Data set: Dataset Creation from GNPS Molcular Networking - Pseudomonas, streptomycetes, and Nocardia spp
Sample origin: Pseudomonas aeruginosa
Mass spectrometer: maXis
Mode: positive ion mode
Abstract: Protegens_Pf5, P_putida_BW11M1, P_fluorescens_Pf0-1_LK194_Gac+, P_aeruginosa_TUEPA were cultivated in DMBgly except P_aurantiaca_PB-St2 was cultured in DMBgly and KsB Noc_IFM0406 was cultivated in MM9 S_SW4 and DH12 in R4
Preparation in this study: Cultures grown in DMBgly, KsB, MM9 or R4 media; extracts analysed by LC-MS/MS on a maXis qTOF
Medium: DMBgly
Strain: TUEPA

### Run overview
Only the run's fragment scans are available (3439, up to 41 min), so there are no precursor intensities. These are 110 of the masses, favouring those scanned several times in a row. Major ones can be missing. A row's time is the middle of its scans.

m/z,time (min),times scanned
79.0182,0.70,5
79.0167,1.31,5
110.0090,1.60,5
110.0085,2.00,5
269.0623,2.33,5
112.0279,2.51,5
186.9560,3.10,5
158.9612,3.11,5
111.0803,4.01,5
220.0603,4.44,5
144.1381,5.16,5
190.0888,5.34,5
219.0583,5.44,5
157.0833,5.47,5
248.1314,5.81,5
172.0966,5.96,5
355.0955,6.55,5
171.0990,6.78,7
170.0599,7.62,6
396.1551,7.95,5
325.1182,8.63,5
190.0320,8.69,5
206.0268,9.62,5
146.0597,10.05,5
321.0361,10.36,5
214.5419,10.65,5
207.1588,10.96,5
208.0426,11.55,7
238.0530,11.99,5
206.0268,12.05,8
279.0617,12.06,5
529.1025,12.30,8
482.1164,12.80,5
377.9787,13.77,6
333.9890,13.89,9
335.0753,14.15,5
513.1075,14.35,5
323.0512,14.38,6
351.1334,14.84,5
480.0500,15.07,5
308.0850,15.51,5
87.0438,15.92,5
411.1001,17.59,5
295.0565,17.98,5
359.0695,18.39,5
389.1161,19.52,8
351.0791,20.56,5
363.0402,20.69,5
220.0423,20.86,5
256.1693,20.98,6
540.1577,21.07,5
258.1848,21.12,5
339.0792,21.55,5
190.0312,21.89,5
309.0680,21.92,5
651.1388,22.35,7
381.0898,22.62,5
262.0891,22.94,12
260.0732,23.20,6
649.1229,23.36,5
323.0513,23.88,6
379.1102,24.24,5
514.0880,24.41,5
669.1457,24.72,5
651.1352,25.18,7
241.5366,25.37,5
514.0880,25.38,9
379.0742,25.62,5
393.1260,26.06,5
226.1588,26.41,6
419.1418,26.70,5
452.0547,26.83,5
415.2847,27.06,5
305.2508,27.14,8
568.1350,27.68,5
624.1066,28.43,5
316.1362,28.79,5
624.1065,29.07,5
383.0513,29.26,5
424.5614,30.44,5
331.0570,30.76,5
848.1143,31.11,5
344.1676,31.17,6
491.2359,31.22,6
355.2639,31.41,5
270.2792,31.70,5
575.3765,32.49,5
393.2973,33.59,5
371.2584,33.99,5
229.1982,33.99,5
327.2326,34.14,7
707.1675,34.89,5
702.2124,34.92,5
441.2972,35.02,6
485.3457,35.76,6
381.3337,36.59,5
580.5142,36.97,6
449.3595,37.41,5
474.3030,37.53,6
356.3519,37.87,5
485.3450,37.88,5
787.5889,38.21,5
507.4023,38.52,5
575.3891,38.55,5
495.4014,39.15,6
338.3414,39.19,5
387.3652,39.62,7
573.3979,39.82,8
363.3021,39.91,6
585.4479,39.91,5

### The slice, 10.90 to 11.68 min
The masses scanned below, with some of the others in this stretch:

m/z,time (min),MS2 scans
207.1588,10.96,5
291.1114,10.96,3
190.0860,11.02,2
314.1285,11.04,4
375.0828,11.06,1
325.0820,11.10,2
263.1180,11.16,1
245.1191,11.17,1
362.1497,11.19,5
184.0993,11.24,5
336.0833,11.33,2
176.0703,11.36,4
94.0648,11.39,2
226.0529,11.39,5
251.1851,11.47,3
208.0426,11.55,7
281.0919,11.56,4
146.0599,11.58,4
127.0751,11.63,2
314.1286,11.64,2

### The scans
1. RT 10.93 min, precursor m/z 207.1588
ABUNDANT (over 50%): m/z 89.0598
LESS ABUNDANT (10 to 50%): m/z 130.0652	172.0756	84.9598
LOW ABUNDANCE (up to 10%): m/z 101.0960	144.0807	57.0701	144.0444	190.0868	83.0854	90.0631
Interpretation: [M+H]+ of C10H22O4, probably Triethylene glycol monobutyl ether, CCCCOCCOCCOCCO. Class: Organooxygen compounds.
Ranked candidates for C10H22O4 [M+H]+:
- Triethylene glycol monobutyl ether, CCCCOCCOCCOCCO (73%)
- other (27%)
Peak formulas, by exact mass:
- 101.0960: C6H13O+ (piece *CCOCCCC)
- 89.0598: C4H9O2+ (piece *CCOCCO)
- 57.0701: C4H9+ (piece *CCCC)

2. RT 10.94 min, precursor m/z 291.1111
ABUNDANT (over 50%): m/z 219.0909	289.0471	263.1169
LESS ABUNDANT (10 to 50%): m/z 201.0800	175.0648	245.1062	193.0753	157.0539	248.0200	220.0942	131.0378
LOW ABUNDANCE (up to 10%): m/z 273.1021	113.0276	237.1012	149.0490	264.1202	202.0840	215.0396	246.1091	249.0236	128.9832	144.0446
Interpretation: Likely calcium adduct ion: CaC11H23O6+.

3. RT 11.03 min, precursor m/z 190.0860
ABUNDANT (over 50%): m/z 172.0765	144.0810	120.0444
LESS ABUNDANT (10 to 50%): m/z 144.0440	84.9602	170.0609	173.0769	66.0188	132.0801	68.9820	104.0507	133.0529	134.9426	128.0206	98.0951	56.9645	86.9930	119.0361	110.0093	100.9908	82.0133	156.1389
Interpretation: Likely formula C11H11NO2 ([M+H]+, ion C11H12NO2+).

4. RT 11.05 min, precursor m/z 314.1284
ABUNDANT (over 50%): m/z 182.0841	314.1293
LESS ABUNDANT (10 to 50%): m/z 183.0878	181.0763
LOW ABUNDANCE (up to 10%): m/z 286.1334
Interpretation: [M+H]+ of C20H15N3O; best candidate, uncertain: 3-(9H-pyrido[3,4-b]indol-1-ylmethyl)-1,3-dihydroindol-2-one, O=C1Nc2ccccc2C1Cc1nccc2c1[nH]c1ccccc12.
Ranked candidates for C20H15N3O [M+H]+:
- 3-(9H-pyrido[3,4-b]indol-1-ylmethyl)-1,3-dihydroindol-2-one, O=C1Nc2ccccc2C1Cc1nccc2c1[nH]c1ccccc12 (66%)
- other (34%)
Peak formulas, by exact mass:
- 314.1293: precursor
- 286.1334: C19H16N3+ loss of CO
- 182.0841: C12H10N2+•
- 181.0763: C12H9N2+

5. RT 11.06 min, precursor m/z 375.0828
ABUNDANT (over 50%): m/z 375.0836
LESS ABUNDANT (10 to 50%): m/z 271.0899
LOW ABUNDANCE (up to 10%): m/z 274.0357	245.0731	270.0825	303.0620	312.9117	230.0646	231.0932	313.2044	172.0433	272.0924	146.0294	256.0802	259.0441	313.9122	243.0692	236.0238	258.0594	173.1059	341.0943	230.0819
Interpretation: Best ion formula, uncertain: C18H19N2O3S2+.
Ranked candidates for C18H18N2O3S2 [M+H]+:
- COC(=O)CSCc1nc2sc(C)c(-c3ccc(C)cc3)c2c(=O)[nH]1 (20%)
- other (80%)
Peak formulas, by exact mass:
- 375.0836: precursor
- 303.0620: C15H15N2OS2+ loss of C3H4O2
- 274.0357: C14H12NOS2+
- 271.0899: C15H15N2OS+
- 270.0825: C15H14N2OS+•
- 258.0594: C14H12NO2S+
- 256.0802: C15H14NOS+
- 230.0819: C13H12NO3+
- 230.0646: C13H12NOS+
- 172.0433: C7H10NO2S+

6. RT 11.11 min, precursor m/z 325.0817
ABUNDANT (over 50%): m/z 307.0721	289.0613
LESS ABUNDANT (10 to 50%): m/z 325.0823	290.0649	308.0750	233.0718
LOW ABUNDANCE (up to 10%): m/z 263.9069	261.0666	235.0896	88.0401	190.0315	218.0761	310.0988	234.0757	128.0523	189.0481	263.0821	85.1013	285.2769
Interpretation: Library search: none. Candidate ion formulas, none certain: C17H13N2O5+, score 0.76. If right, neutral C17H12N2O5, [M+H]+. Assuming C17H13N2O5+: assigned ions: 307.0721 C17H11N2O4+, 289.0613 C17H9N2O3+, 261.0666 C16H9N2O2+, 233.0718 C15H9N2O+, 88.0401 C3H6NO2+. Losses from the precursor: H2O to 307.0721, 2 H2O to 289.0613.

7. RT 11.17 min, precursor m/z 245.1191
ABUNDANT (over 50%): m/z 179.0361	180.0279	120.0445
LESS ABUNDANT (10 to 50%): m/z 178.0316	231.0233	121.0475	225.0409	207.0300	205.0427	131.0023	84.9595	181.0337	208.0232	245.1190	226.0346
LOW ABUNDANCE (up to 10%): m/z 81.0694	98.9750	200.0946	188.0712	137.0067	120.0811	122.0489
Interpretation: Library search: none. No confident formula. Fragments with one fitting formula: 81.0694 C6H9+.

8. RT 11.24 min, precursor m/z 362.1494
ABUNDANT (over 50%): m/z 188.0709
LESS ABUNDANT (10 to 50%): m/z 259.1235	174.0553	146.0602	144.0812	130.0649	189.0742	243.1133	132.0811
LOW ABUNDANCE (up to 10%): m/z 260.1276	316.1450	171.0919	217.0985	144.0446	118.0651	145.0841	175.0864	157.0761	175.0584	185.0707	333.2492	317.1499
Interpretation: Likely formula C21H19N3O3 ([M+H]+, ion C21H20N3O3+).
Ranked candidates for C21H19N3O3 [M+H]+:
- Indole-3-acetyl-L-tryptophan, O=C(Cc1c[nH]c2ccccc12)NC(Cc1c[nH]c2ccccc12)C(=O)O (17%)
- O=C(CNC(Cc1c[nH]c2ccccc12)C(=O)O)c1c[nH]c2ccccc12 (in silico) (6%)
- other (77%)
Peak formulas, by exact mass:
- 316.1450: C20H18N3O+ loss of CH2O2
- 259.1235: C18H15N2+
- 243.1133: C14H15N2O2+
- 188.0709: C11H10NO2+
- 185.0707: C11H9N2O+
- 175.0864: C10H11N2O+
- 174.0553: C10H8NO2+
- 171.0919: C11H11N2+
- 157.0761: C10H9N2+
- 146.0602: C9H8NO+
- 144.0812: C10H10N+
- 144.0446: C9H6NO+
- 132.0811: C9H10N+
- 130.0649: C9H8N+
- 118.0651: C8H8N+

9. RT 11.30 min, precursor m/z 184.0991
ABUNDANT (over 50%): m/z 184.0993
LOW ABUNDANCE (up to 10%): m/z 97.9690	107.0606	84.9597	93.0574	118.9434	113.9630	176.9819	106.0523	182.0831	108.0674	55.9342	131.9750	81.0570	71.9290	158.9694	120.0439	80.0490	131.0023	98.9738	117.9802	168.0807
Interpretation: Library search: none. No confident formula. Losses from the precursor: C6H6 to 106.0523. Fragments with one fitting formula: 107.0606 C6H7N2+.

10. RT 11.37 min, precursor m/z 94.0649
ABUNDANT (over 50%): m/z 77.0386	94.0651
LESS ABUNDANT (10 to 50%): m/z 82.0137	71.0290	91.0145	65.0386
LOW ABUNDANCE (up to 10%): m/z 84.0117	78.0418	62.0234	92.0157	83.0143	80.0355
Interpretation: Composition C6H8N+; not identified further.
Peak formulas, by exact mass:
- 94.0651: precursor
- 77.0386: C6H5+ loss of NH3
- 65.0386: C5H5+ loss of CH3N

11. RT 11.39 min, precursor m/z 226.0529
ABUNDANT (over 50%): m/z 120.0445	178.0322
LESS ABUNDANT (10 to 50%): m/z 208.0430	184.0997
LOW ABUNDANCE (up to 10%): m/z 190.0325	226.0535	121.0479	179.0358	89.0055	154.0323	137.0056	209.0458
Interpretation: Likely formula C10H11NO3S ([M+H]+, ion C10H12NO3S+).
Ranked candidates for C10H11NO3S [M+H]+:
- OCC1N=C(c2ccccc2O)SC1O (in silico) (5%)
- Oc1ccccc1C1=NC(C(O)O)CS1 (in silico) (4%)
- OCC1(O)CSC(c2ccccc2O)=N1 (in silico) (3%)
- other (88%)
Peak formulas, by exact mass:
- 226.0535: precursor
- 208.0430: C10H10NO2S+ loss of H2O
- 178.0322: C9H8NOS+ loss of CH4O2
- 154.0323: C7H8NOS+ loss of C3H4O2
- 137.0056: C7H5OS+ loss of C3H7NO2
- 120.0445: C7H6NO+
- 89.0055: C3H5OS+

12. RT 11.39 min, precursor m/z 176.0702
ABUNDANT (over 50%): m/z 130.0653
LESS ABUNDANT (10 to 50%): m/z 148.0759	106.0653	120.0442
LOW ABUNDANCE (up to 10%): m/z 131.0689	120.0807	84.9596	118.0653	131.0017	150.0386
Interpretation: Likely formula C10H9NO2 ([M+H]+, ion C10H10NO2+). A better scan would help confirm this.
Peak formulas, by exact mass:
- 148.0759: C9H10NO+ loss of CO
- 130.0653: C9H8N+ loss of CH2O2
- 120.0807: C8H10N+ loss of C2O2
- 120.0442: C7H6NO+ loss of C3H4O
- 106.0653: C7H8N+ loss of C3H2O2

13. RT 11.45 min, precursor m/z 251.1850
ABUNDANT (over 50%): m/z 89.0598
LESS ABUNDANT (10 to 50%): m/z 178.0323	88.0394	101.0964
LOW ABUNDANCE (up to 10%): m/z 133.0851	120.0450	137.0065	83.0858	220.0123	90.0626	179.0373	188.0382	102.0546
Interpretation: Likely formula C12H26O5 ([M+H]+, ion C12H27O5+). Class: Organooxygen compounds.
Ranked candidates for C12H26O5 [M+H]+:
- Tetraethyleneglycol monobutyl ether, CCCCOCCOCCOCCOCCO (12%)
- other (88%)
Peak formulas, by exact mass:
- 133.0851: C6H13O3+
- 101.0964: C6H13O+
- 89.0598: C4H9O2+
- 83.0858: C6H11+

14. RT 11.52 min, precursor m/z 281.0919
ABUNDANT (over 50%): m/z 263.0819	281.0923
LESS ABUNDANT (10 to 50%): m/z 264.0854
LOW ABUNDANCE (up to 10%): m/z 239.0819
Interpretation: Likely formula C16H12N2O3 ([M+H]+, ion C16H13N2O3+).
Peak formulas, by exact mass:
- 281.0923: precursor
- 263.0819: C16H11N2O2+ loss of H2O
- 239.0819: C14H11N2O2+ loss of C2H2O

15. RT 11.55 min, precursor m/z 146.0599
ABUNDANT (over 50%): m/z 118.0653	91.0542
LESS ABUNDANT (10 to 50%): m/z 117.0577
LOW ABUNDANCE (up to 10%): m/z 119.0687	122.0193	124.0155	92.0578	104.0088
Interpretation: Composition C9H8NO+; not identified further.
Peak formulas, by exact mass:
- 118.0653: C8H8N+ loss of CO
- 117.0577: C8H7N+•
- 91.0542: C7H7+ loss of C2HNO

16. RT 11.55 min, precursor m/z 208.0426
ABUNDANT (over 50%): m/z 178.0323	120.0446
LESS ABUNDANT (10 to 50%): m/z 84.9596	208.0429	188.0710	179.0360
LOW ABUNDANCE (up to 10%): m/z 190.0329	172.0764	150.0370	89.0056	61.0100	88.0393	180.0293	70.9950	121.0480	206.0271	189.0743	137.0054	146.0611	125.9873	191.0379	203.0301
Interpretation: Likely formula C10H9NO2S ([M+H]+, ion C10H10NO2S+).
Ranked candidates for C10H9NO2S [M+H]+:
- 2-(2-hydroxyphenyl)-4,5-dihydro-1,3-thiazole-4-carbaldehyde, O=CC1CSC(c2ccccc2O)=N1 (14%)
- 2-[5-(hydroxymethyl)-1,3-thiazol-2-yl]phenol, OCc1cnc(-c2ccccc2O)s1 (7%)
- other (79%)
Peak formulas, by exact mass:
- 208.0429: precursor
- 178.0323: C9H8NOS+ loss of CH2O
- 150.0370: C8H8NS+ loss of C2H2O2
- 146.0611: C9H8NO+ loss of CH2OS
- 137.0054: C7H5OS+ loss of C3H5NO
- 120.0446: C7H6NO+ loss of C3H4OS
- 89.0056: C3H5OS+
- 88.0393: C3H6NO2+
- 70.9950: C3H3S+
- 61.0100: C2H5S+

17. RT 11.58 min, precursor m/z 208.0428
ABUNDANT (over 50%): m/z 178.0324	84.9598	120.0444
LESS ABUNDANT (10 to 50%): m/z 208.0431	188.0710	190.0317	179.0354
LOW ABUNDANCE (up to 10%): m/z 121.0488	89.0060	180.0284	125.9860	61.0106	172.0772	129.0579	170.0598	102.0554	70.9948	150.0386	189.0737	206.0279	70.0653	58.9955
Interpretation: Likely formula C10H9NO2S ([M+H]+, ion C10H10NO2S+).
Ranked candidates for C10H9NO2S [M+H]+:
- 2-(2-hydroxyphenyl)-4,5-dihydro-1,3-thiazole-4-carbaldehyde, O=CC1CSC(c2ccccc2O)=N1 (14%)
- 2-[5-(hydroxymethyl)-1,3-thiazol-2-yl]phenol, OCc1cnc(-c2ccccc2O)s1 (7%)
- other (79%)
Peak formulas, by exact mass:
- 208.0431: precursor
- 178.0324: C9H8NOS+ loss of CH2O
- 120.0444: C7H6NO+ loss of C3H4OS
- 89.0060: C3H5OS+
- 61.0106: C2H5S+

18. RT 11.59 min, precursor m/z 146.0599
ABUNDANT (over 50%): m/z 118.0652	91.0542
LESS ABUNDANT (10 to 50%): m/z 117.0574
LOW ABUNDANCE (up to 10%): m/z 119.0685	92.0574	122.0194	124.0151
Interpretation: Composition C9H8NO+; not identified further.
Peak formulas, by exact mass:
- 118.0652: C8H8N+ loss of CO
- 117.0574: C8H7N+•
- 91.0542: C7H7+ loss of C2HNO

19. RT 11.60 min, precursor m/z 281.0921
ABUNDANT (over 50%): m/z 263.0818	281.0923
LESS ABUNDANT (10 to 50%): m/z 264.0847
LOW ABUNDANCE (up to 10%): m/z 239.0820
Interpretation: Likely formula C16H12N2O3 ([M+H]+, ion C16H13N2O3+).
Peak formulas, by exact mass:
- 281.0923: precursor
- 263.0818: C16H11N2O2+ loss of H2O
- 239.0820: C14H11N2O2+ loss of C2H2O

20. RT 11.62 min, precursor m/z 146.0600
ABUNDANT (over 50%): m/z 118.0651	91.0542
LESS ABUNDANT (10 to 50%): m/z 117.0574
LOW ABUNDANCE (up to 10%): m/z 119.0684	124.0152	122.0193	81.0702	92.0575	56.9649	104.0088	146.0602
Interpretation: Composition C9H8NO+; not identified further. A better scan would help confirm this.
Peak formulas, by exact mass:
- 146.0602: precursor
- 118.0651: C8H8N+ loss of CO
- 117.0574: C8H7N+•
- 91.0542: C7H7+ loss of C2HNO

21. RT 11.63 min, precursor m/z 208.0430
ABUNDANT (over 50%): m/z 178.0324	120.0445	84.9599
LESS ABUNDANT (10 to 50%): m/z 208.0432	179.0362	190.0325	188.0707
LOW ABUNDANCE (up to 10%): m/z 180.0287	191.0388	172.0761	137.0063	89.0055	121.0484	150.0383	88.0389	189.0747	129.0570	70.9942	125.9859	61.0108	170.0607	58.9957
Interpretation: Likely formula C10H9NO2S ([M+H]+, ion C10H10NO2S+).
Ranked candidates for C10H9NO2S [M+H]+:
- 2-(2-hydroxyphenyl)-4,5-dihydro-1,3-thiazole-4-carbaldehyde, O=CC1CSC(c2ccccc2O)=N1 (14%)
- 2-[5-(hydroxymethyl)-1,3-thiazol-2-yl]phenol, OCc1cnc(-c2ccccc2O)s1 (7%)
- other (79%)
Peak formulas, by exact mass:
- 208.0432: precursor
- 178.0324: C9H8NOS+ loss of CH2O
- 150.0383: C8H8NS+ loss of C2H2O2
- 137.0063: C7H5OS+ loss of C3H5NO
- 120.0445: C7H6NO+ loss of C3H4OS
- 89.0055: C3H5OS+
- 88.0389: C3H6NO2+
- 70.9942: C3H3S+
- 61.0108: C2H5S+

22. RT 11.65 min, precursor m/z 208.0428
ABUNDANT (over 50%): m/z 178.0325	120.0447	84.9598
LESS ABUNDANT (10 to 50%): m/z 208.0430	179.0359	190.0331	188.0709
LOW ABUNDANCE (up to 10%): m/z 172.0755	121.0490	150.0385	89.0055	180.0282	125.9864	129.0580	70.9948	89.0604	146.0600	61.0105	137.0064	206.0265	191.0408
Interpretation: Likely formula C10H9NO2S ([M+H]+, ion C10H10NO2S+).
Ranked candidates for C10H9NO2S [M+H]+:
- 2-(2-hydroxyphenyl)-4,5-dihydro-1,3-thiazole-4-carbaldehyde, O=CC1CSC(c2ccccc2O)=N1 (14%)
- 2-[5-(hydroxymethyl)-1,3-thiazol-2-yl]phenol, OCc1cnc(-c2ccccc2O)s1 (7%)
- other (79%)
Peak formulas, by exact mass:
- 208.0430: precursor
- 178.0325: C9H8NOS+ loss of CH2O
- 120.0447: C7H6NO+ loss of C3H4OS
- 89.0055: C3H5OS+
- 70.9948: C3H3S+

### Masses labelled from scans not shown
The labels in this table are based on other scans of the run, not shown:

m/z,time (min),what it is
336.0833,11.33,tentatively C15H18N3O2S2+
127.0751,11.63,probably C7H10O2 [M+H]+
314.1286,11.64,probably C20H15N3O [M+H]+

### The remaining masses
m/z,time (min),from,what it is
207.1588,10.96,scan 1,"likely Triethylene glycol monobutyl ether, C10H22O4 [M+H]+, usually a lab contaminant"
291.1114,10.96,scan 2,probably a calcium adduct ion
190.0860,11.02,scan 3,probably C11H11NO2 [M+H]+
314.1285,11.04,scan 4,"tentatively 3-(9H-pyrido[3,4-b]indol-1-ylmethyl)-1,3-dihydroindol-2-one, C20H15N3O [M+H]+"
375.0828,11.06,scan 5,tentatively C18H19N2O3S2+
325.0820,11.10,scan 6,not assigned
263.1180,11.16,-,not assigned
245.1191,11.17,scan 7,not assigned
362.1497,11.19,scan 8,probably C21H19N3O3 [M+H]+
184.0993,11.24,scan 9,not assigned
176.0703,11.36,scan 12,probably C10H9NO2 [M+H]+
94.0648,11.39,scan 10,C6H8N+
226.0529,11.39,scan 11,probably C10H11NO3S [M+H]+
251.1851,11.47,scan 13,probably C12H26O5 [M+H]+
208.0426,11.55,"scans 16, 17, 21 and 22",probably C10H9NO2S [M+H]+
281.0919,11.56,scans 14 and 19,probably C16H12N2O3 [M+H]+
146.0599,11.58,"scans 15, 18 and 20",C9H8NO+